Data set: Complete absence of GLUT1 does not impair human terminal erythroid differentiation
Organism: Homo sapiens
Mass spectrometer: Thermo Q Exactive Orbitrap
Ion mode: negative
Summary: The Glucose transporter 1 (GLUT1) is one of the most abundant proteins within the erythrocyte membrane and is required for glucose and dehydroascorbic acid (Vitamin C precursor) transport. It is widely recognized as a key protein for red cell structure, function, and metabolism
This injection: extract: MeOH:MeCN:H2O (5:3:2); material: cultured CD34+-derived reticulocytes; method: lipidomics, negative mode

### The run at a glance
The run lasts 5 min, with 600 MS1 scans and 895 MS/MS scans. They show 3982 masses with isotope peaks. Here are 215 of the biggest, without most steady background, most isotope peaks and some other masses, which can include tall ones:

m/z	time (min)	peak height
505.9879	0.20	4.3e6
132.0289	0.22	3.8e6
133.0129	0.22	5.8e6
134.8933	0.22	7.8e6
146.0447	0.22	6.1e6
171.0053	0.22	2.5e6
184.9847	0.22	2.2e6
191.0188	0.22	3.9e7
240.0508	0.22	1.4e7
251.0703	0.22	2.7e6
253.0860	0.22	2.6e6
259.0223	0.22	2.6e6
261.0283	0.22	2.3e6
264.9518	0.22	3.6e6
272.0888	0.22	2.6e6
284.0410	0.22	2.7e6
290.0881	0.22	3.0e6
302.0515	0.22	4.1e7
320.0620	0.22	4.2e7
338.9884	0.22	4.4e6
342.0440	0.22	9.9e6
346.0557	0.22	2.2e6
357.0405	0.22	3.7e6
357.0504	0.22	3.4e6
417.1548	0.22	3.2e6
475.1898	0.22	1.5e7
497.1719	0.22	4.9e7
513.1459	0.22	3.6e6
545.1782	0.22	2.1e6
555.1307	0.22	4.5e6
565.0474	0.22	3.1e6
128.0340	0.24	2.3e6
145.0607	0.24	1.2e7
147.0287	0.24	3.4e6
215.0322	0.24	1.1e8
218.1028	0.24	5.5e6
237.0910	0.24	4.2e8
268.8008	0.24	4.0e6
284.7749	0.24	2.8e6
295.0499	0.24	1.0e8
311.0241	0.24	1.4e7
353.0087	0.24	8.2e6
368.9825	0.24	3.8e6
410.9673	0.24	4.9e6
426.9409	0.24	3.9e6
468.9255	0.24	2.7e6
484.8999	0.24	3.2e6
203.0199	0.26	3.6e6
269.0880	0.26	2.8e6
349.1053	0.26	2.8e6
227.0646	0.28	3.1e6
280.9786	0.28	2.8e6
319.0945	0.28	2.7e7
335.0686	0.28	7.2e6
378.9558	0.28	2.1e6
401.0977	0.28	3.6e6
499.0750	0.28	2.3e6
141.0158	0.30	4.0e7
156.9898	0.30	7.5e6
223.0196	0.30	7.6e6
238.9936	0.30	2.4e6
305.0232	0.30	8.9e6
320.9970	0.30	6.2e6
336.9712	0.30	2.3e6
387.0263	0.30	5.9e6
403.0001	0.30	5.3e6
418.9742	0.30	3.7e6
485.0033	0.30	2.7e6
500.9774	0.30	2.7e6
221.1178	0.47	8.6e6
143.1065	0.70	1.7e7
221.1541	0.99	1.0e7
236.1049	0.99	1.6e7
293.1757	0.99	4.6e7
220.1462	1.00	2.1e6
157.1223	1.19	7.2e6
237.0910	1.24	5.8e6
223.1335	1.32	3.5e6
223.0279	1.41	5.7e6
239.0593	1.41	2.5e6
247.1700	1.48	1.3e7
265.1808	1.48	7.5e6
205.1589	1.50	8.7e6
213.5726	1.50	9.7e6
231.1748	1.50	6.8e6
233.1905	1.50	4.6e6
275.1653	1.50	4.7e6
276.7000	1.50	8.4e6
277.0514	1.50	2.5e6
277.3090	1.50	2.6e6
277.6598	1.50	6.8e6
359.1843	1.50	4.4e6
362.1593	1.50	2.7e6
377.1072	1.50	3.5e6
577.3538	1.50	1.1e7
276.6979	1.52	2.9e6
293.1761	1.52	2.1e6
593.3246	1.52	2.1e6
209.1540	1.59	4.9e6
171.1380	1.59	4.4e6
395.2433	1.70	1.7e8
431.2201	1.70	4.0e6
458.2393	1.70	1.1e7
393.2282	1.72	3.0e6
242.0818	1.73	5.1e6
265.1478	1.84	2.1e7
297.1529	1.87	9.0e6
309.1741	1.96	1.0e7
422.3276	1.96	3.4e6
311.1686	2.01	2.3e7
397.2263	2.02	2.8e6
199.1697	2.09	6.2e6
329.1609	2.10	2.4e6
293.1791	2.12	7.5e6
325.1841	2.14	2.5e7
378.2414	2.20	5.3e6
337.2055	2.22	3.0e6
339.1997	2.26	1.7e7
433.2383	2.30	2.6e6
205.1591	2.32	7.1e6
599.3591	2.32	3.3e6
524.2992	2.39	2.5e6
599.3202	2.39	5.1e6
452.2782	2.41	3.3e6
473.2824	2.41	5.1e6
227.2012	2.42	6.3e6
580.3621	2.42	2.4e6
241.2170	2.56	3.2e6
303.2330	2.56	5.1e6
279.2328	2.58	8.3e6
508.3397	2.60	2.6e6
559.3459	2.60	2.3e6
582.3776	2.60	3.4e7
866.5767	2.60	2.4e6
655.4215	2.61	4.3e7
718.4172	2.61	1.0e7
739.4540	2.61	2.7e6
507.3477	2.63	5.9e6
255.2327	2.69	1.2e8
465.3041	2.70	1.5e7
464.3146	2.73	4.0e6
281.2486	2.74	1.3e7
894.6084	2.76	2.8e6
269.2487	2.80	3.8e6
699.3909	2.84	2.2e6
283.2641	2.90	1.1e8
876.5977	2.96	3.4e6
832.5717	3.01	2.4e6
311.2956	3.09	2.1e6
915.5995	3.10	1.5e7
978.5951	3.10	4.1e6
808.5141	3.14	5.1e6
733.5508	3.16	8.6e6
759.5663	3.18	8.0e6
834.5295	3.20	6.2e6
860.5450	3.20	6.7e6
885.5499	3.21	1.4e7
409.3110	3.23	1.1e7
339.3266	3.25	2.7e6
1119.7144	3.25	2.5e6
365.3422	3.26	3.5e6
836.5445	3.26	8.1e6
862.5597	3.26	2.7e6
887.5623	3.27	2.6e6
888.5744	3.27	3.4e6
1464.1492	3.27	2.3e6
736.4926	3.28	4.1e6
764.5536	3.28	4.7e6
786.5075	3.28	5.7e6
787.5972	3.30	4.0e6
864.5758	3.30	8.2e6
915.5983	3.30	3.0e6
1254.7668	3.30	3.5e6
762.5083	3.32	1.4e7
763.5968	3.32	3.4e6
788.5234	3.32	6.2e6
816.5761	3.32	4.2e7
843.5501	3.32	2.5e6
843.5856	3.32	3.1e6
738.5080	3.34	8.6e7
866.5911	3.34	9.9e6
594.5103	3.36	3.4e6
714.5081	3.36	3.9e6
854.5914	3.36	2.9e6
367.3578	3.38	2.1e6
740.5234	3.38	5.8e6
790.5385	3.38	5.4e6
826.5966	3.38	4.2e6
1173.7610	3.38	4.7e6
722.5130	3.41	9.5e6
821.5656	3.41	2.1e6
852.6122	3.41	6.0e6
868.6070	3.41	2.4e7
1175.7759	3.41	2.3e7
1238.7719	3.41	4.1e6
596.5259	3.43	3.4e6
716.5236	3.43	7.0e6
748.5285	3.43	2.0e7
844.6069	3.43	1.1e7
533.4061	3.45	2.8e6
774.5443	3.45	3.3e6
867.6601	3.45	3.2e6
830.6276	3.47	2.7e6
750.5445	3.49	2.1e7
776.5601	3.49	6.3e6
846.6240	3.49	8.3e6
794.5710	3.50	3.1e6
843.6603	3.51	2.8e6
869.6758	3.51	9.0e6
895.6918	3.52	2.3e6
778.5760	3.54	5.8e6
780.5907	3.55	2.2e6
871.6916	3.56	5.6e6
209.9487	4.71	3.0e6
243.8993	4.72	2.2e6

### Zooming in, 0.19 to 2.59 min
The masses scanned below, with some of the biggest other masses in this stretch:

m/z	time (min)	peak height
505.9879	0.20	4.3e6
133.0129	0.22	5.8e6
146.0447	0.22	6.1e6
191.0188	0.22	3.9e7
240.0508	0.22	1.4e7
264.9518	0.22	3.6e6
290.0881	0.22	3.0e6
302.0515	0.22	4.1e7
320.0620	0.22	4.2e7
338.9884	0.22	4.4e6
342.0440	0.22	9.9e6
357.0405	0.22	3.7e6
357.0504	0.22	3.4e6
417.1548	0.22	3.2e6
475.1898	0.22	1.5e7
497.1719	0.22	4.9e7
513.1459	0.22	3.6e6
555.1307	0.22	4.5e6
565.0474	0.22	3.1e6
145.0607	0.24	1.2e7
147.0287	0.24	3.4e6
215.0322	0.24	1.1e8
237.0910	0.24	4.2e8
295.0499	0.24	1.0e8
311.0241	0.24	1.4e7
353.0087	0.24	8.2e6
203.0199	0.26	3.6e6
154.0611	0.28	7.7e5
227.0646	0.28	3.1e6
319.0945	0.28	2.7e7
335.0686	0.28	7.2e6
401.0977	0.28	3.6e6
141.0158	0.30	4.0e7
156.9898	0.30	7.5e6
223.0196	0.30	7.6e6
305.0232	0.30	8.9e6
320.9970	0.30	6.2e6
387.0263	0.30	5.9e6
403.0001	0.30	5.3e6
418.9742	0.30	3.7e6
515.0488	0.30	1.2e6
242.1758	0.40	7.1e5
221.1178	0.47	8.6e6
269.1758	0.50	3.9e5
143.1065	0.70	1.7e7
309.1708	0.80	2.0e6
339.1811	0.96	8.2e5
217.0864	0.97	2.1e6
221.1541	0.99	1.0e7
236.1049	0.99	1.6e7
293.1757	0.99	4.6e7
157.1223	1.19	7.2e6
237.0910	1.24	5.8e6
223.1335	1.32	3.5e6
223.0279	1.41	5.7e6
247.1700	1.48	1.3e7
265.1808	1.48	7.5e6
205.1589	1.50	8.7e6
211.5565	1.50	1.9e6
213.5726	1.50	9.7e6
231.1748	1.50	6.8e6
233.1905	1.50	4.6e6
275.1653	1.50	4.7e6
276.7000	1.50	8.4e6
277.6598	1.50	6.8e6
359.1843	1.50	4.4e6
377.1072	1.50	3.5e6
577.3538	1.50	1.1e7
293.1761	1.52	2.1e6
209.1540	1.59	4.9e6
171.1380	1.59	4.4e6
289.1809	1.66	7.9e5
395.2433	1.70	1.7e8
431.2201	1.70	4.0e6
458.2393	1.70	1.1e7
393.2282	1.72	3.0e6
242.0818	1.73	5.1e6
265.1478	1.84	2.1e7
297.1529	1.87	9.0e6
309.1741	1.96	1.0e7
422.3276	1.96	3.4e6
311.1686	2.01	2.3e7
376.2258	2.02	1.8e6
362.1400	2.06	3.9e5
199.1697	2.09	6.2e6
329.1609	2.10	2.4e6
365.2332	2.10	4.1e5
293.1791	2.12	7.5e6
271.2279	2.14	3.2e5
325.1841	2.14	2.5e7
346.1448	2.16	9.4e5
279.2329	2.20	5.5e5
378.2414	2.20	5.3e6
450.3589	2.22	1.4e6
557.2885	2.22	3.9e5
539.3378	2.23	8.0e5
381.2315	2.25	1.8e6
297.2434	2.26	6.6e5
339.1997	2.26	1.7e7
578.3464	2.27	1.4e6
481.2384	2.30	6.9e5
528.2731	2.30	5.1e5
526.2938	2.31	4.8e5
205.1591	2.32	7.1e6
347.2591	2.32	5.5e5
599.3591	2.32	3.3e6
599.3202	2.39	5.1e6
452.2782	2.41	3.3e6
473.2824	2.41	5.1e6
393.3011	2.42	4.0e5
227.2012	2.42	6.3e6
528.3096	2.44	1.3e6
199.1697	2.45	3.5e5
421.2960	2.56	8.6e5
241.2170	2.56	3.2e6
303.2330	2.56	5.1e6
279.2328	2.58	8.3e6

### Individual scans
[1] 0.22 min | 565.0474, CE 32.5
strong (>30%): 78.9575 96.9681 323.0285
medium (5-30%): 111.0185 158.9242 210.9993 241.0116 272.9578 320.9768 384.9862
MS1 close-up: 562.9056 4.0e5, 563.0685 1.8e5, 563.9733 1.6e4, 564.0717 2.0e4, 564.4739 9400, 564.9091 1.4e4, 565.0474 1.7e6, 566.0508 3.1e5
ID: Level 2: Uridine diphosphate glucose | C15H24N2O17P2 | [M-H]- | O=c1nc(O)ccn1C1OC(COP(=O)(O)OP(=O)(O)OC2OC(CO)C(O)C(O)C2O)C(O)C1O Isomers are not excluded.
Assigned peaks: 241.0116: C6H10O8P- | 320.9768: C6H11O11P2- | 323.0285: C7H17O10P2- | 384.9862: C14H11O9P2-

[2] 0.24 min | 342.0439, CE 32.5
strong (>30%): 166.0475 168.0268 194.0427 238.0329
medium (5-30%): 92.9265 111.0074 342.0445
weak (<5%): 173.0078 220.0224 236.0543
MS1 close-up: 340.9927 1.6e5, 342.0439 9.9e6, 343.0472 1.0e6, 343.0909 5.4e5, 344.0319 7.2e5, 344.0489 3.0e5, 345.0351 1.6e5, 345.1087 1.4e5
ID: Ion C11H13NNaO10-, likely [M+Na-2H]- of C11H15NO10; structure open. This ion alone may not settle the call.
Assigned peaks: 166.0475: C6H9NNaO3- (C5H4O7 lost) | 168.0268: C5H7NNaO4- (C6H6O6 lost) | 194.0427: C7H9NNaO4- (C4H4O6 lost) | 238.0329: C8H9NNaO6- (C3H4O4 lost) | 342.0445: precursor

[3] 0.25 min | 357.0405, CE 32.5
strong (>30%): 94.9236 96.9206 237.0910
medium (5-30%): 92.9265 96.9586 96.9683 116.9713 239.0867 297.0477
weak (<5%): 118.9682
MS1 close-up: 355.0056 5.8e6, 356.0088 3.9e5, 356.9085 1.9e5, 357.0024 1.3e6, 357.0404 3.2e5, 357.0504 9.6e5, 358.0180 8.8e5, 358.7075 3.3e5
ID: Reads as inorganic or metal-containing ion. The spectrum may be mixed.

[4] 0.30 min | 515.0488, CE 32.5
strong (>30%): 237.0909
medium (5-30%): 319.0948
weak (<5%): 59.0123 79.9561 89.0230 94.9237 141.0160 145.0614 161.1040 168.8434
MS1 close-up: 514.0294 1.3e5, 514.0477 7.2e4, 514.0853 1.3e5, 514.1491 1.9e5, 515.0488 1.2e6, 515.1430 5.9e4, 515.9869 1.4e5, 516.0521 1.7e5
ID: Ranked ion formulas (unconfirmed): C25H15N4O5S2-, score 0.08.

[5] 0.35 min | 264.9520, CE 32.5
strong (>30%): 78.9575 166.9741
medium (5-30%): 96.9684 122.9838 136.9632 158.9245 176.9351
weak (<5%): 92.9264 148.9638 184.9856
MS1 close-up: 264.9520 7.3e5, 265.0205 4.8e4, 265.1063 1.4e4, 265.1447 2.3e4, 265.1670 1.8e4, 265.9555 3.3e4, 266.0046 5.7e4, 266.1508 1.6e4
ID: Level 2: 2,3-bisphospho-D-glycerate | C3H8O10P2 | [M-H]- | O=C(O)C(COP(=O)(O)O)OP(=O)(O)O.
Assigned peaks: 158.9245: HO6P2- (C3H6O4 lost) | 166.9741: C3H4O6P- (H3PO4 lost) | 176.9351: H3O7P2- (C3H4O3 lost) | 184.9856: C3H6O7P- (HPO3 lost)

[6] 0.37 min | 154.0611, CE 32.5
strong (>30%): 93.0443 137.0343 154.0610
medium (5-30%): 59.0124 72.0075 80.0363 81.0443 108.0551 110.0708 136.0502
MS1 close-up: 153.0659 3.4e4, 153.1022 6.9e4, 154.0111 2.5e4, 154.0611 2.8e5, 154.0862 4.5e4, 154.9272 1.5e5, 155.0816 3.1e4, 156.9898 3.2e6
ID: Losses from the precursor: NH3 to 137.0343, H2O to 136.0502, CO2 to 110.0708, CH2O2 to 108.0551.

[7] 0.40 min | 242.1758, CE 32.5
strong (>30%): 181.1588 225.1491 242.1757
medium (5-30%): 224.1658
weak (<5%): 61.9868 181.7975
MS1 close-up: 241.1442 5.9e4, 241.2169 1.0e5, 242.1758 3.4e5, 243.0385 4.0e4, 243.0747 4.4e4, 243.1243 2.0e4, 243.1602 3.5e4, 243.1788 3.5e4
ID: The ion is C13H24NO3-. Likely class: Fatty Acyls.
Assigned peaks: 181.1588: C12H21O- (CH3NO2 lost) | 225.1491: C13H21O3- (NH3 lost) | 242.1757: precursor

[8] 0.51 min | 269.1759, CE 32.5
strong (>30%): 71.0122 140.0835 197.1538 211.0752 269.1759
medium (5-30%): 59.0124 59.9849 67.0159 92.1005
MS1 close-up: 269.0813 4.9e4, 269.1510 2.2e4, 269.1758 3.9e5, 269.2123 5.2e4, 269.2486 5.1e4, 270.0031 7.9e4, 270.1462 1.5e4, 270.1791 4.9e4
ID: The ion is C15H25O4-.

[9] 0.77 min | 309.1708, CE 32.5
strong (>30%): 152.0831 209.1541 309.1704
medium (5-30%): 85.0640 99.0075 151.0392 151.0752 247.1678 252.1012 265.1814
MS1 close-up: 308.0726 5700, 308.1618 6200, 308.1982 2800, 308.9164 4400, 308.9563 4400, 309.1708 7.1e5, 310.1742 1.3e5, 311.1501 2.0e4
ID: Ion C17H25O5-, likely [M-H]- of C17H26O5; structure open.
Assigned peaks: 99.0075: C4H3O3- | 151.0392: C8H7O3- (C9H18O2 lost) | 151.0752: C9H11O2- (C8H14O3 lost) | 152.0831: C9H12O2-• | 209.1541: C13H21O2- (C4H4O3 lost) | 309.1704: precursor

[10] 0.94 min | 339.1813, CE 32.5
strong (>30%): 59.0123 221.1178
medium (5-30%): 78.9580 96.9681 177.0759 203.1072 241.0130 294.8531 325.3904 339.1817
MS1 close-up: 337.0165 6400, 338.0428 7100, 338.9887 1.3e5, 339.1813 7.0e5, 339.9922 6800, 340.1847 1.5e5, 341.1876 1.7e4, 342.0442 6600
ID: The ion is C18H27O6-. This ion alone may not settle the call.
Assigned peaks: 177.0759: C7H13O5- (C11H14O lost) | 203.1072: C13H15O2- (C5H12O4 lost) | 221.1178: C13H17O3- (C5H10O3 lost) | 339.1817: precursor

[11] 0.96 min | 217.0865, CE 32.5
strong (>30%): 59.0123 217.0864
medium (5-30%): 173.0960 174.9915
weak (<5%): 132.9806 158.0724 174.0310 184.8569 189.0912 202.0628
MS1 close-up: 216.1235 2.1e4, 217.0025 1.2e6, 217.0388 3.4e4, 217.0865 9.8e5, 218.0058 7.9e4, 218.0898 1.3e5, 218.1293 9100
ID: No confident match or formula. The spectrum may be mixed.

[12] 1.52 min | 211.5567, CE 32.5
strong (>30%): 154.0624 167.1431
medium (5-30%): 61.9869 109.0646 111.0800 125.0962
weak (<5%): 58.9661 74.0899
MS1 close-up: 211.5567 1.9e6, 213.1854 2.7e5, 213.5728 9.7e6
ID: Unknown.

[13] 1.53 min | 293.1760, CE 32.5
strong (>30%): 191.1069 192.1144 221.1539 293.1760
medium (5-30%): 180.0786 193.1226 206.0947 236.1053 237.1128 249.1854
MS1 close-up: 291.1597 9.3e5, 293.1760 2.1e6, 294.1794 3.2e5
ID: The ion is C17H25O4-.
Assigned peaks: 180.0786: C10H12O3-• | 191.1069: C12H15O2- (C5H10O2 lost) | 192.1144: C12H16O2-• | 193.1226: C12H17O2- (C5H8O2 lost) | 206.0947: C12H14O3-• | 221.1539: C14H21O2- (C3H4O2 lost) | 236.1053: C13H16O4-• | 237.1128: C13H17O4- (C4H8 lost) | 249.1854: C16H25O2- (CO2 lost) | 293.1760: precursor

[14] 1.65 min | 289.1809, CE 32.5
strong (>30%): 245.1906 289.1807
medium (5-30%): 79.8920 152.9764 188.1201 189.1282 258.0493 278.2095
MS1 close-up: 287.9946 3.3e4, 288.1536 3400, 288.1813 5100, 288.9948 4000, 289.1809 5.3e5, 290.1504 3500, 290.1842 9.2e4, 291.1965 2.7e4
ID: Ion C18H25O3-, likely [M-H]- of C18H26O3; structure open.
Assigned peaks: 189.1282: C13H17O- (C5H8O2 lost) | 245.1906: C17H25O- (CO2 lost) | 289.1807: precursor
Structure candidates for C18H26O3 [M-H]-, most likely first: CC(C)(C)CC1=CC(=CC(=O)O)C=C(CC(C)(C)C)C1=O (0.05) | 4-(3,5-ditert-butyl-4-hydroxyphenyl)but-3-enoic acid, CC(C)(C)c1cc(C=CCC(=O)O)cc(C(C)(C)C)c1O (0.04) | CCC(C(=O)O)=C1C=C(C(C)(C)C)C(=O)C(C(C)(C)C)=C1 (0.03) | none of these (0.88)

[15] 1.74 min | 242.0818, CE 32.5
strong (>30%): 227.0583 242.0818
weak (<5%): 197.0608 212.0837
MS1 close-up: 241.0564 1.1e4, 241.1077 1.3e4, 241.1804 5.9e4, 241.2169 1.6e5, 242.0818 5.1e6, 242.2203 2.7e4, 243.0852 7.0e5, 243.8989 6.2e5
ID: Tentative composition C14H12NO3-.
Assigned peaks: 197.0608: C13H9O2- (CH3NO lost) | 227.0583: C13H9NO3-• | 242.0818: precursor

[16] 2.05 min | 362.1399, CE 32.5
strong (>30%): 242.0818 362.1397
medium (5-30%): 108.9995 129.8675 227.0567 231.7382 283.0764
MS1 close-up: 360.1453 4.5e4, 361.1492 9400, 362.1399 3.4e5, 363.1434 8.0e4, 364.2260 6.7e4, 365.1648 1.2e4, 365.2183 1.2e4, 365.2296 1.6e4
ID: Tentative composition C22H20NO4-.
Assigned peaks: 242.0818: C14H12NO3- (C8H8O lost) | 362.1397: precursor

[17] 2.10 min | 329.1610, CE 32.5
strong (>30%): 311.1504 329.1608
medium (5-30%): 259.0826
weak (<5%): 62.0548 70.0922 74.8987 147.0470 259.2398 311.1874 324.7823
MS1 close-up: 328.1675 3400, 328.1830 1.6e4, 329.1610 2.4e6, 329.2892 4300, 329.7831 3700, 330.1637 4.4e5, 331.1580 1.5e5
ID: Losses from the precursor: H2O to 311.1504. Ranked ion formulas (unconfirmed): C17H21N4O3-, score 0.12.

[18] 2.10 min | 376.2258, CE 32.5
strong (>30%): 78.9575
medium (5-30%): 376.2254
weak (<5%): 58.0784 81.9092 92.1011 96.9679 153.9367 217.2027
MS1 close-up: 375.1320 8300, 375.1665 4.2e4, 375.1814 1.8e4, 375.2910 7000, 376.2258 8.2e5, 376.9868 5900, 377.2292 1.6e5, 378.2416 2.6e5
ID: Tentative composition C18H35NO5P-. A better scan would help confirm this. Some main peaks are unassigned, so the spectrum may be mixed.

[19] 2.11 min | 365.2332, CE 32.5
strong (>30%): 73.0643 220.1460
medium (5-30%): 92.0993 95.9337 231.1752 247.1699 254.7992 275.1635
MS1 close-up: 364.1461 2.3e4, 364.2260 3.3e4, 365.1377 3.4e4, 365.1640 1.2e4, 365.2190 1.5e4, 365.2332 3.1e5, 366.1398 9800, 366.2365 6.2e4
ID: Ion C21H33O5-, likely [M-H]- of C21H34O5; structure open.
Assigned peaks: 220.1460: C14H20O2-• | 231.1752: C16H23O- (C5H10O4 lost) | 247.1699: C16H23O2- (C5H10O3 lost) | 275.1635: C17H23O3- (C4H10O2 lost)

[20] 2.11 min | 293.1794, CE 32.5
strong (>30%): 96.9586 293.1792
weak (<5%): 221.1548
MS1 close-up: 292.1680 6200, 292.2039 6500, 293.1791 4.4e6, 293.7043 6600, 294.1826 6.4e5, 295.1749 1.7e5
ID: The ion is C14H29O4S-. A better scan would help confirm this.

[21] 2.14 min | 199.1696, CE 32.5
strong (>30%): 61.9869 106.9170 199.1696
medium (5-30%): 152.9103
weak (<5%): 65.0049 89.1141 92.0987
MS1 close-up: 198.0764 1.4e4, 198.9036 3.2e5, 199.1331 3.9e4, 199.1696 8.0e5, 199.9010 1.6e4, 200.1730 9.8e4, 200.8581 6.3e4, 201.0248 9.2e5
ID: Tentative composition C12H23O2-. Some main peaks are unassigned, so the spectrum may be mixed.

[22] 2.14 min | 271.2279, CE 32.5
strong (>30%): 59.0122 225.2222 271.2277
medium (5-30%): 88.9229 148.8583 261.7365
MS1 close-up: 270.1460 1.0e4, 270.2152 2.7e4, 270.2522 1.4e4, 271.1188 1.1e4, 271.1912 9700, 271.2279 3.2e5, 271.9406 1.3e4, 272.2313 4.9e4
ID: The ion is C16H31O3-.

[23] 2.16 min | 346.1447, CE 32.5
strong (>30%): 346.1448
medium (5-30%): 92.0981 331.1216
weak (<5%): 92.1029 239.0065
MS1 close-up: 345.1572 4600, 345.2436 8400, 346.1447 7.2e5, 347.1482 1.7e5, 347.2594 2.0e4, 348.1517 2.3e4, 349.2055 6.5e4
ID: Tentative composition C22H20NO3-.

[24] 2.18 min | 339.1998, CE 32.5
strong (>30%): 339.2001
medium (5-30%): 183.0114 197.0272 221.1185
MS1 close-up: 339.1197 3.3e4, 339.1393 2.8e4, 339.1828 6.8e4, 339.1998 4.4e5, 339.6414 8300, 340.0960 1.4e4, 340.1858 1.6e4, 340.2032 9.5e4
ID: Tentative composition C19H31O3S-.
Assigned peaks: 183.0114: C8H7O3S- (C11H24 lost) | 197.0272: C9H9O3S- (C10H22 lost) | 221.1185: C13H17O3- (C6H14S lost) | 339.2001: precursor
Structure candidates for C19H32O3S [M-H]-, most likely first: 4-tridecylbenzenesulfonic acid, CCCCCCCCCCCCCc1ccc(S(=O)(=O)O)cc1 (0.11) | 5-dodecan-5-yl-2-methylbenzenesulfonic acid, CCCCCCCC(CCCC)c1ccc(C)c(S(=O)(=O)O)c1 (0.03) | none of these (0.86)

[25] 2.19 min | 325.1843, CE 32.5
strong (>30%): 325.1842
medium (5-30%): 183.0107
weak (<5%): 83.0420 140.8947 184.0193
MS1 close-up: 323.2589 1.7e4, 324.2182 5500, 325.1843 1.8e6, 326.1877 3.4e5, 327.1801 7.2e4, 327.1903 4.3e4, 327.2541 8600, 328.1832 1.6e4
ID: Likely Dodecylbenzenesulfonic acid, CCCCCCCCCCCCc1ccc(S(=O)(=O)O)cc1 or a close isomer (C18H30O3S, [M-H]-).
Assigned peaks: 183.0107: C8H7O3S- (C10H22 lost) | 184.0193: C8H8O3S-• | 325.1842: precursor
Structure candidates for C18H30O3S [M-H]-, most likely first: Dodecylbenzenesulfonic acid, CCCCCCCCCCCCc1ccc(S(=O)(=O)O)cc1 (0.44) | 4-dodecan-3-ylbenzenesulfonic acid, CCCCCCCCCC(CC)c1ccc(S(=O)(=O)O)cc1 (0.07) | none of these (0.49)

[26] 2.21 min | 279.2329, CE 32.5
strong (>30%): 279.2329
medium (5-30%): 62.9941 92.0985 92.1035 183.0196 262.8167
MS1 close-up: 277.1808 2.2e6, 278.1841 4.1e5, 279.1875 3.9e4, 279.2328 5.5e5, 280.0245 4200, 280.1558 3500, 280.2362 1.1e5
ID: The ion is C18H31O2-.

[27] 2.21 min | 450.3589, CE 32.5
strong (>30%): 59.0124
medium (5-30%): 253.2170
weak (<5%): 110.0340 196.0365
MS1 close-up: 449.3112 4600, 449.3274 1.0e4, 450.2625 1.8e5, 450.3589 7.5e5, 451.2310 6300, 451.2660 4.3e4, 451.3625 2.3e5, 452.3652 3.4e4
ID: The ion is C27H48NO4-.

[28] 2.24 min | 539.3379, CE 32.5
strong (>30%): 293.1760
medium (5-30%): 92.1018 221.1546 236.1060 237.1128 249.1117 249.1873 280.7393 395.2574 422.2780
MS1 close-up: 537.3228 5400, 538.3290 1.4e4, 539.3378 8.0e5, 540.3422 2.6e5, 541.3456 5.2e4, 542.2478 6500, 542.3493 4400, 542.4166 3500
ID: Tentative composition C33H47O6-. This ion alone may not settle the call.

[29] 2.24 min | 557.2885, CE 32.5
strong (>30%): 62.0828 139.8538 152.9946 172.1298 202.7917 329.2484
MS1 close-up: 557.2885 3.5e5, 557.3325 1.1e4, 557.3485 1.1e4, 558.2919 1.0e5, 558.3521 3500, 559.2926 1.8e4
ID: Probably LPG 22:5, C28H47O9P, as [M-H]-. Some main peaks are unassigned, so the spectrum may be mixed.

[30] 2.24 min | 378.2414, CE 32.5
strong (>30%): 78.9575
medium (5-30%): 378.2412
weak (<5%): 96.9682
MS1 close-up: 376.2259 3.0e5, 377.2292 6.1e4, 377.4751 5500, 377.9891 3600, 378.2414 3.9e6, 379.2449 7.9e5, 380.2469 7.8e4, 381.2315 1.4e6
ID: The ion is C18H37NO5P-. A better scan would help confirm this. Some main peaks are unassigned, so the spectrum may be mixed.

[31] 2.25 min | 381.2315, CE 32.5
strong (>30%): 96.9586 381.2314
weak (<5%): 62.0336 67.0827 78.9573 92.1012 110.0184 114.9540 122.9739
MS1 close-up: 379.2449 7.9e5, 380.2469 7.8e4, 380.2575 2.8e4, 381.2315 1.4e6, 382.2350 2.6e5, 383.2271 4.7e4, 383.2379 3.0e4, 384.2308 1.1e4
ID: Tentative composition C18H37O6S-. A better scan would help confirm this.

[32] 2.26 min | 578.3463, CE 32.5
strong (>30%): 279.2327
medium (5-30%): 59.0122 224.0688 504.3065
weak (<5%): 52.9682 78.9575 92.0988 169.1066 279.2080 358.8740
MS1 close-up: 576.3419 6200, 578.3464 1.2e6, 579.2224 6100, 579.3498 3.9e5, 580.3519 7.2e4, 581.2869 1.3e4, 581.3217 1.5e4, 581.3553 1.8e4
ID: Probably LPC 18:2, C26H50NO7P, as [M+CH3COO]-.
Assigned peaks: 224.0688: C7H15NO5P- | 279.2327: C18H31O2- | 504.3065: C25H47NO7P- (C3H6O2 lost)

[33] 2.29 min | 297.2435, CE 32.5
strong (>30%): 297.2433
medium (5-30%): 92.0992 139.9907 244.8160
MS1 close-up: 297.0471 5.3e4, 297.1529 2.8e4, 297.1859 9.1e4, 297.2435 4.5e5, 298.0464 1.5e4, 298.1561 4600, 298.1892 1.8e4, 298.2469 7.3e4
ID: The ion is C18H33O3-.

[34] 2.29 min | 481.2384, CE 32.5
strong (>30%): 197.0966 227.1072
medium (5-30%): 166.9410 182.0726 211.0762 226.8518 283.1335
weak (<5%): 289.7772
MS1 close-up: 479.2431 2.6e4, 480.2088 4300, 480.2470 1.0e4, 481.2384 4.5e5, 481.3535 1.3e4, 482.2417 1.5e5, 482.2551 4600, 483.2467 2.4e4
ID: Formula C32H34O4 ([M-H]-), rings plus double bonds: 16. No structure assigned.
Assigned peaks: 197.0966: C14H13O- | 211.0762: C14H11O2- | 227.1072: C15H15O2- | 283.1335: C18H19O3- (C14H14O lost)

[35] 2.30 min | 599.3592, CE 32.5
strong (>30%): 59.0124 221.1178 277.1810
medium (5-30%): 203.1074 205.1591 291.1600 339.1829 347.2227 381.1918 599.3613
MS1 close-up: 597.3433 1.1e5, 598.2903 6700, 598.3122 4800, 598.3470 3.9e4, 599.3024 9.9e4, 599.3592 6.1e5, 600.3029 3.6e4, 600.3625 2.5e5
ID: Ion C35H51O8-, likely [M-H]- of C35H52O8; structure open.
Assigned peaks: 203.1074: C13H15O2- | 205.1591: C14H21O- | 221.1178: C13H17O3- | 291.1600: C17H23O4- | 599.3613: precursor
Structure candidates for C35H52O8 [M-H]-, most likely first: CC(C)(C)c1cc(CCC(=O)OCC(CO)(CO)COC(=O)CCc2cc(C(C)(C)C)c(O)c(C(C)(C)C)c2)ccc1O (in silico) (0.16) | none of these (0.84)

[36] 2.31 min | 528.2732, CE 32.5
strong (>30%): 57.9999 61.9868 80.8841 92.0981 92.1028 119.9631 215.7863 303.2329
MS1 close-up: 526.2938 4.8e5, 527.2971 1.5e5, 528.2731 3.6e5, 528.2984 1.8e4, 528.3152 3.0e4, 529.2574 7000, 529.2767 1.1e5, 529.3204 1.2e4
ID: Tentative composition C26H43NO8P-. A better scan would help confirm this. Some main peaks are unassigned, so the spectrum may be mixed.

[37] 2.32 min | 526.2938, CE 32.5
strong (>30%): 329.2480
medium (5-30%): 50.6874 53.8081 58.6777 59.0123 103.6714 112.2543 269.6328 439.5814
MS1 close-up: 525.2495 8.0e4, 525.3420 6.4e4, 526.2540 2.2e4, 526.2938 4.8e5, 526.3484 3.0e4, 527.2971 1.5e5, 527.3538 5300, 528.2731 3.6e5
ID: Tentative composition C27H45NO7P-. A better scan would help confirm this. Some main peaks are unassigned, so the spectrum may be mixed.

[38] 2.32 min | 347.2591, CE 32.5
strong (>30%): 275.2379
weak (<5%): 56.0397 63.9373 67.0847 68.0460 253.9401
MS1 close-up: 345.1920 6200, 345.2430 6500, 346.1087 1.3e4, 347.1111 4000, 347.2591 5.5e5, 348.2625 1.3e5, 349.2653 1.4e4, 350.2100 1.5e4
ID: The ion is C22H35O3-.
Assigned peaks: 275.2379: C19H31O- (C3H4O2 lost)

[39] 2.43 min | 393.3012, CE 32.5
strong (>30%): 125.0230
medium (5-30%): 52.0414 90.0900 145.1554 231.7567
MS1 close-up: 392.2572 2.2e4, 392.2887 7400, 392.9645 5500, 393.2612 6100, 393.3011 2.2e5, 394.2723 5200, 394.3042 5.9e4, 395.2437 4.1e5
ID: Tentative composition C24H41O4-. A better scan would help confirm this.
Assigned peaks: 125.0230: C6H5O3-

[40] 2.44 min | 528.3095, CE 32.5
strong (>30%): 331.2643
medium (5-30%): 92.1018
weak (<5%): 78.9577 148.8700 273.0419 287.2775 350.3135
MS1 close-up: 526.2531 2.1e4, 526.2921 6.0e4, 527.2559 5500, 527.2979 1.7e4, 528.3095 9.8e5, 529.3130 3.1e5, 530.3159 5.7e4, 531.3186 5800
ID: Ion C27H47NO7P-, likely [M-H]- of C27H48NO7P; structure open.

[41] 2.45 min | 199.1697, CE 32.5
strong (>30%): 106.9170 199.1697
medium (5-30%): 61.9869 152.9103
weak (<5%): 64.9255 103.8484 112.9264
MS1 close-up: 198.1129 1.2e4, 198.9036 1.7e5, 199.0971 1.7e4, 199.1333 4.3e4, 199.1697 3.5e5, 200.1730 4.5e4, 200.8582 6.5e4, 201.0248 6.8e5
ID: Tentative composition C12H23O2-. Some main peaks are unassigned, so the spectrum may be mixed.

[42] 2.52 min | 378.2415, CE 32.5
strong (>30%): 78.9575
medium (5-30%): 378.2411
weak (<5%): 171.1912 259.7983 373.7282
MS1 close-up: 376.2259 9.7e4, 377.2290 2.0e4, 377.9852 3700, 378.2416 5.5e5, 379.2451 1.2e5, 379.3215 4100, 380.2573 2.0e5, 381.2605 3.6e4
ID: The ion is C18H37NO5P-. Some main peaks are unassigned, so the spectrum may be mixed.

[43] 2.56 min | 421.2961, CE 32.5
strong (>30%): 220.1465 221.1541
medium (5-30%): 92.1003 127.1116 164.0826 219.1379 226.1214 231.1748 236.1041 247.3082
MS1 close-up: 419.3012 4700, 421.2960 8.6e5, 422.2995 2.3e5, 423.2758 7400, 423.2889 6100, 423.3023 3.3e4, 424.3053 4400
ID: The ion is C25H41O5-.
Assigned peaks: 127.1116: C8H15O- | 219.1379: C14H19O2- | 220.1465: C14H20O2-• | 221.1541: C14H21O2- | 231.1748: C16H23O- (C9H18O4 lost) | 236.1041: C13H16O4-•

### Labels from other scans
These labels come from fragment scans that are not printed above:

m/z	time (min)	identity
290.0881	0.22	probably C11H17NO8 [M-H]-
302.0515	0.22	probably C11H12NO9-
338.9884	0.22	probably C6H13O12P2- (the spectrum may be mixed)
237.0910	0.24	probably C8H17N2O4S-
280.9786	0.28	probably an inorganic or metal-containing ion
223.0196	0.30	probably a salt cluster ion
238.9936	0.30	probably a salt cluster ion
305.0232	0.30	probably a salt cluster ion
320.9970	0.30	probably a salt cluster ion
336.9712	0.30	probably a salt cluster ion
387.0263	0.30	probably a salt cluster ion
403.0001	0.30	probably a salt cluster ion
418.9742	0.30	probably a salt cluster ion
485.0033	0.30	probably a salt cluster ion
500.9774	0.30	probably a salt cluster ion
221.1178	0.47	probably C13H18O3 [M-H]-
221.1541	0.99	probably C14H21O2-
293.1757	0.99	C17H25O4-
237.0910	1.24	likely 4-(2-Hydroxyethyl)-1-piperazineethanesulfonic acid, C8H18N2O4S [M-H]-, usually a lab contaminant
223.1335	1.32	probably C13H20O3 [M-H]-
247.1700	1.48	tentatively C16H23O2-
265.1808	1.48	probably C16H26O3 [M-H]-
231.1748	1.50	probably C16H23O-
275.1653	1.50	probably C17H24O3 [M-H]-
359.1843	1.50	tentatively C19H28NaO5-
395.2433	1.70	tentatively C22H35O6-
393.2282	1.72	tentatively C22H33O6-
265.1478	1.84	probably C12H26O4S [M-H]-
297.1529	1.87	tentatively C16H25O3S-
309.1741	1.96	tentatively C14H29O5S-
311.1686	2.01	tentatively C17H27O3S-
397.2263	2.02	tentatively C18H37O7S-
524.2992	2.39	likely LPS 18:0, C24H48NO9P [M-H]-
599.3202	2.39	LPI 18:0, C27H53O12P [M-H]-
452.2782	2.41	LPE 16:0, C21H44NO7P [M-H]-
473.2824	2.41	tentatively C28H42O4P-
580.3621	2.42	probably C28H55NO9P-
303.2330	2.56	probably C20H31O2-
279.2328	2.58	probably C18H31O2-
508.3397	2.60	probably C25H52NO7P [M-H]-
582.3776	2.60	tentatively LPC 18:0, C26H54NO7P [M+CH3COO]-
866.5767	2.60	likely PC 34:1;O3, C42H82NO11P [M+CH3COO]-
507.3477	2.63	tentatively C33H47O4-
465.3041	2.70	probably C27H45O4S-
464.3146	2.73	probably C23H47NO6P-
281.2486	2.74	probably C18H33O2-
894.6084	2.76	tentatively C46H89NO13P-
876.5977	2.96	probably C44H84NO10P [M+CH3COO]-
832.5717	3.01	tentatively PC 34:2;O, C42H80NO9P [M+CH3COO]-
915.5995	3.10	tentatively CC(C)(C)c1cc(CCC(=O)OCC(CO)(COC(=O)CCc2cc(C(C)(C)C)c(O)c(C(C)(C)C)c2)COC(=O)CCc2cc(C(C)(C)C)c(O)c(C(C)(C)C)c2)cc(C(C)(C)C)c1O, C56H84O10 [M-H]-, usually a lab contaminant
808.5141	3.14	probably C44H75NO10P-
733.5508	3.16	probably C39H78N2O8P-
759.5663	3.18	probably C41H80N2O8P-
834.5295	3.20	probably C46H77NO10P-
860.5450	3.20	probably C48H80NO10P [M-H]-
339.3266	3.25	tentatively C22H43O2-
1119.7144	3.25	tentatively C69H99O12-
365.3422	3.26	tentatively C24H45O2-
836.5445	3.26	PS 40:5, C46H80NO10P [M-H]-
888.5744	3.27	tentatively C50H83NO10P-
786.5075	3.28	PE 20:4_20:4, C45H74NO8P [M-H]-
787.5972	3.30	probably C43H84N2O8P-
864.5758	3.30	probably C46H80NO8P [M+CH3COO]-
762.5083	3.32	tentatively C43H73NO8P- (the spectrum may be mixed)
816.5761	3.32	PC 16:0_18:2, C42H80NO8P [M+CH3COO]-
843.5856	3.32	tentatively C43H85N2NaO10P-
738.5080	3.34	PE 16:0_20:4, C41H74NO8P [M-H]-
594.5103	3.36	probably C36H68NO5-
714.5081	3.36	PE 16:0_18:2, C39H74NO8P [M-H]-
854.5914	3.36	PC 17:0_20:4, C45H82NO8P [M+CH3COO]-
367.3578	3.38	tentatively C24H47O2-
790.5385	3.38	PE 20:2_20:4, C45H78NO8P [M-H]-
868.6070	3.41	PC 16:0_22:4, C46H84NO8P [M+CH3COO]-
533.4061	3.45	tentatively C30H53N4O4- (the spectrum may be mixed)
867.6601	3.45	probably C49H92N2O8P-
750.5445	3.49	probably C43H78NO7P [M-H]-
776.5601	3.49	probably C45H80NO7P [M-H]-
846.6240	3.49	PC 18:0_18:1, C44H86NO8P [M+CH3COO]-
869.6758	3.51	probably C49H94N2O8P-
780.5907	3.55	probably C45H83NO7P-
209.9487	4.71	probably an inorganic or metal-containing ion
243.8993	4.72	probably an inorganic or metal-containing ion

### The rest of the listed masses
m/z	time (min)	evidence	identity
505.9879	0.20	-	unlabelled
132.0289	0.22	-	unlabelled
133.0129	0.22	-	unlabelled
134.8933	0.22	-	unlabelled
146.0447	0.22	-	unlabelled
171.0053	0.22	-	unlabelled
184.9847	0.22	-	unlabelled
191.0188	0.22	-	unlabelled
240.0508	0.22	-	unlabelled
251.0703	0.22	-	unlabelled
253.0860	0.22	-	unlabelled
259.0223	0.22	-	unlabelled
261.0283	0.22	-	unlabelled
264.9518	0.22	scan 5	putatively 2,3-bisphospho-D-glycerate, C3H8O10P2 [M-H]-
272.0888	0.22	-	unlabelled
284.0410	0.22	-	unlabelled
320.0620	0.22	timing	probably [M-H]- of the molecule that gives 342.0440 (C11H15NO10)
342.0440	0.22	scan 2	probably C11H15NO10 [M+Na-2H]-
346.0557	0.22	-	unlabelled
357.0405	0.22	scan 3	probably an inorganic or metal-containing ion
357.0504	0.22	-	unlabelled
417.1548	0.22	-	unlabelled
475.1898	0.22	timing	probably [2M-H]- of the molecule that gives 237.0910 (C8H18N2O4S)
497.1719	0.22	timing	probably [2M+Na-2H]- of the molecule that gives 237.0910 (C8H18N2O4S)
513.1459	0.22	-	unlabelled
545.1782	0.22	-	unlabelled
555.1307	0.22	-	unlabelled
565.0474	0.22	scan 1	putatively Uridine diphosphate glucose or an isomer, C15H24N2O17P2 [M-H]-
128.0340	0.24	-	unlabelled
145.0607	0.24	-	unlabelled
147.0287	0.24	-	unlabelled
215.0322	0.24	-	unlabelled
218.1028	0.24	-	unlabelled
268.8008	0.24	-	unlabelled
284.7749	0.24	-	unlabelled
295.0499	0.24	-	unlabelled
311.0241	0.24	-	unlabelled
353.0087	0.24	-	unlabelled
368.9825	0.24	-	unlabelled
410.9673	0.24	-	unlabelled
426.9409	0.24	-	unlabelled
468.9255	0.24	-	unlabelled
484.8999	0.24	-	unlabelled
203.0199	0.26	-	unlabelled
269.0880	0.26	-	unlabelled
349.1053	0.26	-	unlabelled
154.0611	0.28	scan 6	unlabelled
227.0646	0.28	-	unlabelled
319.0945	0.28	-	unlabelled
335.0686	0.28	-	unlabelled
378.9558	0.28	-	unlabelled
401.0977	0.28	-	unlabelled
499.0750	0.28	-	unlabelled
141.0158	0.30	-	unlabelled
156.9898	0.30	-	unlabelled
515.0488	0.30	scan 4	unlabelled
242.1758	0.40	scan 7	C13H24NO3-
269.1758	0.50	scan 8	probably C15H25O4-
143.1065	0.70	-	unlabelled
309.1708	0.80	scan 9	probably C17H26O5 [M-H]-
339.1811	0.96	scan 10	probably C18H27O6-
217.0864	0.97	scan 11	unlabelled
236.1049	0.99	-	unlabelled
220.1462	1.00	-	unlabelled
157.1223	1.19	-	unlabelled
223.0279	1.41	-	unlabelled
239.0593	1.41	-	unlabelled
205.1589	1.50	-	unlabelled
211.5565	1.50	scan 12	unlabelled
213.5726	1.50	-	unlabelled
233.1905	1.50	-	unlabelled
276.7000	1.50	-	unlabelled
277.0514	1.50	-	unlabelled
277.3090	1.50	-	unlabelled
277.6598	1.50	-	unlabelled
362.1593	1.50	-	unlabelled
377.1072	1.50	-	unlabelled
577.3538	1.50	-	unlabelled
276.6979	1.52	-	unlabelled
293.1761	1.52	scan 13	C17H25O4-
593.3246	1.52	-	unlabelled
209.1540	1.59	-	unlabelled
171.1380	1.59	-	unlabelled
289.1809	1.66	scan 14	probably C18H26O3 [M-H]-
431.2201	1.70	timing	probably [M+Cl]- of the molecule that gives 395.2433 (tentatively C22H36O6)
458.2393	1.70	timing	probably [M+NO3]- of the molecule that gives 395.2433 (tentatively C22H36O6)
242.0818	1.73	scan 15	tentatively C14H12NO3-
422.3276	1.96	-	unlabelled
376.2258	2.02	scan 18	tentatively C18H35NO5P- (the spectrum may be mixed)
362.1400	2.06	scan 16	tentatively C22H20NO4-
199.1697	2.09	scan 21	tentatively C12H23O2- (the spectrum may be mixed)
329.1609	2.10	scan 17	unlabelled
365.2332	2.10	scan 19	probably C21H34O5 [M-H]-
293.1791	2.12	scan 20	probably C14H29O4S-
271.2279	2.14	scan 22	probably C16H31O3-
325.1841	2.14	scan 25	likely Dodecylbenzenesulfonic acid or an isomer, C18H30O3S [M-H]-, usually a lab contaminant
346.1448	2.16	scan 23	tentatively C22H20NO3-
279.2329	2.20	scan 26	probably C18H31O2-
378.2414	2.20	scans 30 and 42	probably C18H37NO5P- (the spectrum may be mixed)
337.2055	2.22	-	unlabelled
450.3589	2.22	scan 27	probably C27H48NO4-
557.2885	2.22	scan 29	likely LPG 22:5, C28H47O9P [M-H]- (the spectrum may be mixed)
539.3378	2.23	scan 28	tentatively C33H47O6-
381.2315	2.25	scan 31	tentatively C18H37O6S-
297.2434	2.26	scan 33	probably C18H33O3-
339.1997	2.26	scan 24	tentatively C19H31O3S-
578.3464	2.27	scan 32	likely LPC 18:2, C26H50NO7P [M+CH3COO]-
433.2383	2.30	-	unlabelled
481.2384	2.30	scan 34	probably C32H34O4 [M-H]-
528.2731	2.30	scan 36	tentatively C26H43NO8P- (the spectrum may be mixed)
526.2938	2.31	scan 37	tentatively C27H45NO7P- (the spectrum may be mixed)
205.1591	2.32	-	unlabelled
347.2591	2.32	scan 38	C22H35O3-
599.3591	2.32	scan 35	probably C35H52O8 [M-H]-
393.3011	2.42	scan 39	tentatively C24H41O4-
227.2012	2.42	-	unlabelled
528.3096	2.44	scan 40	probably C27H48NO7P [M-H]-
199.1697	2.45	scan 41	tentatively C12H23O2- (the spectrum may be mixed)
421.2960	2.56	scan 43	C25H41O5-
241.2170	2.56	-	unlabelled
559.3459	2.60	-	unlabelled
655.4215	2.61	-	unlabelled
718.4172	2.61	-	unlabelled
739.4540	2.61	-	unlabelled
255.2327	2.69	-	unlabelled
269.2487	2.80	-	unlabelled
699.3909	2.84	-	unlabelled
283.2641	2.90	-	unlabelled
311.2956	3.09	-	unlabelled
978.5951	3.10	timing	probably [M+NO3]- of the molecule that gives 915.5995 (C56H84O10), usually a lab contaminant
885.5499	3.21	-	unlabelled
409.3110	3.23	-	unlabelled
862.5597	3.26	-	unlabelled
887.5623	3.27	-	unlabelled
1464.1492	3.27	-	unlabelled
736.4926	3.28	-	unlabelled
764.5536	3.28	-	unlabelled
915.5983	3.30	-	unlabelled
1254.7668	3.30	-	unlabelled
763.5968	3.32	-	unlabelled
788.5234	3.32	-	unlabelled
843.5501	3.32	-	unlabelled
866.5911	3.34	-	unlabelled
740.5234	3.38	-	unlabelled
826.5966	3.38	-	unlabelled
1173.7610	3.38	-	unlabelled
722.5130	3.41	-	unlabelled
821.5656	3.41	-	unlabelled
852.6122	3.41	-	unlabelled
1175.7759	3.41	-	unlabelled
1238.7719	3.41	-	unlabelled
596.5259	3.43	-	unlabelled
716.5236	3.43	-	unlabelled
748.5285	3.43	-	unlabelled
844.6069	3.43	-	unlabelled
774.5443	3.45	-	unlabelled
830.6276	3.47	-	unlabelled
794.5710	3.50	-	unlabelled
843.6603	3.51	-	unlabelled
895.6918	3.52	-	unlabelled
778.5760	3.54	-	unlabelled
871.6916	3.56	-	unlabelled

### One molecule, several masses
- At 0.22 min, 2 masses probably come from one molecule, C11H15NO10: 342.0440 [M+Na-2H]- and 320.0620 [M-H]-.
- At 0.24 min, 3 masses probably come from one molecule, C8H18N2O4S: 237.0910 [M-H]-, 475.1898 [2M-H]- and 497.1719 [2M+Na-2H]-.
- At 1.70 min, 3 masses probably come from one molecule, C22H36O6: 395.2433 [M-H]-, 431.2201 [M+Cl]- and 458.2393 [M+NO3]-.
- At 3.10 min, 2 masses probably come from one molecule, tentatively CC(C)(C)c1cc(CCC(=O)OCC(CO)(COC(=O)CCc2cc(C(C)(C)C)c(O)c(C(C)(C)C)c2)COC(=O)CCc2cc(C(C)(C)C)c(O)c(C(C)(C)C)c2)cc(C(C)(C)C)c1O (C56H84O10), usually a lab contaminant: 915.5995 [M-H]- and 978.5951 [M+NO3]-.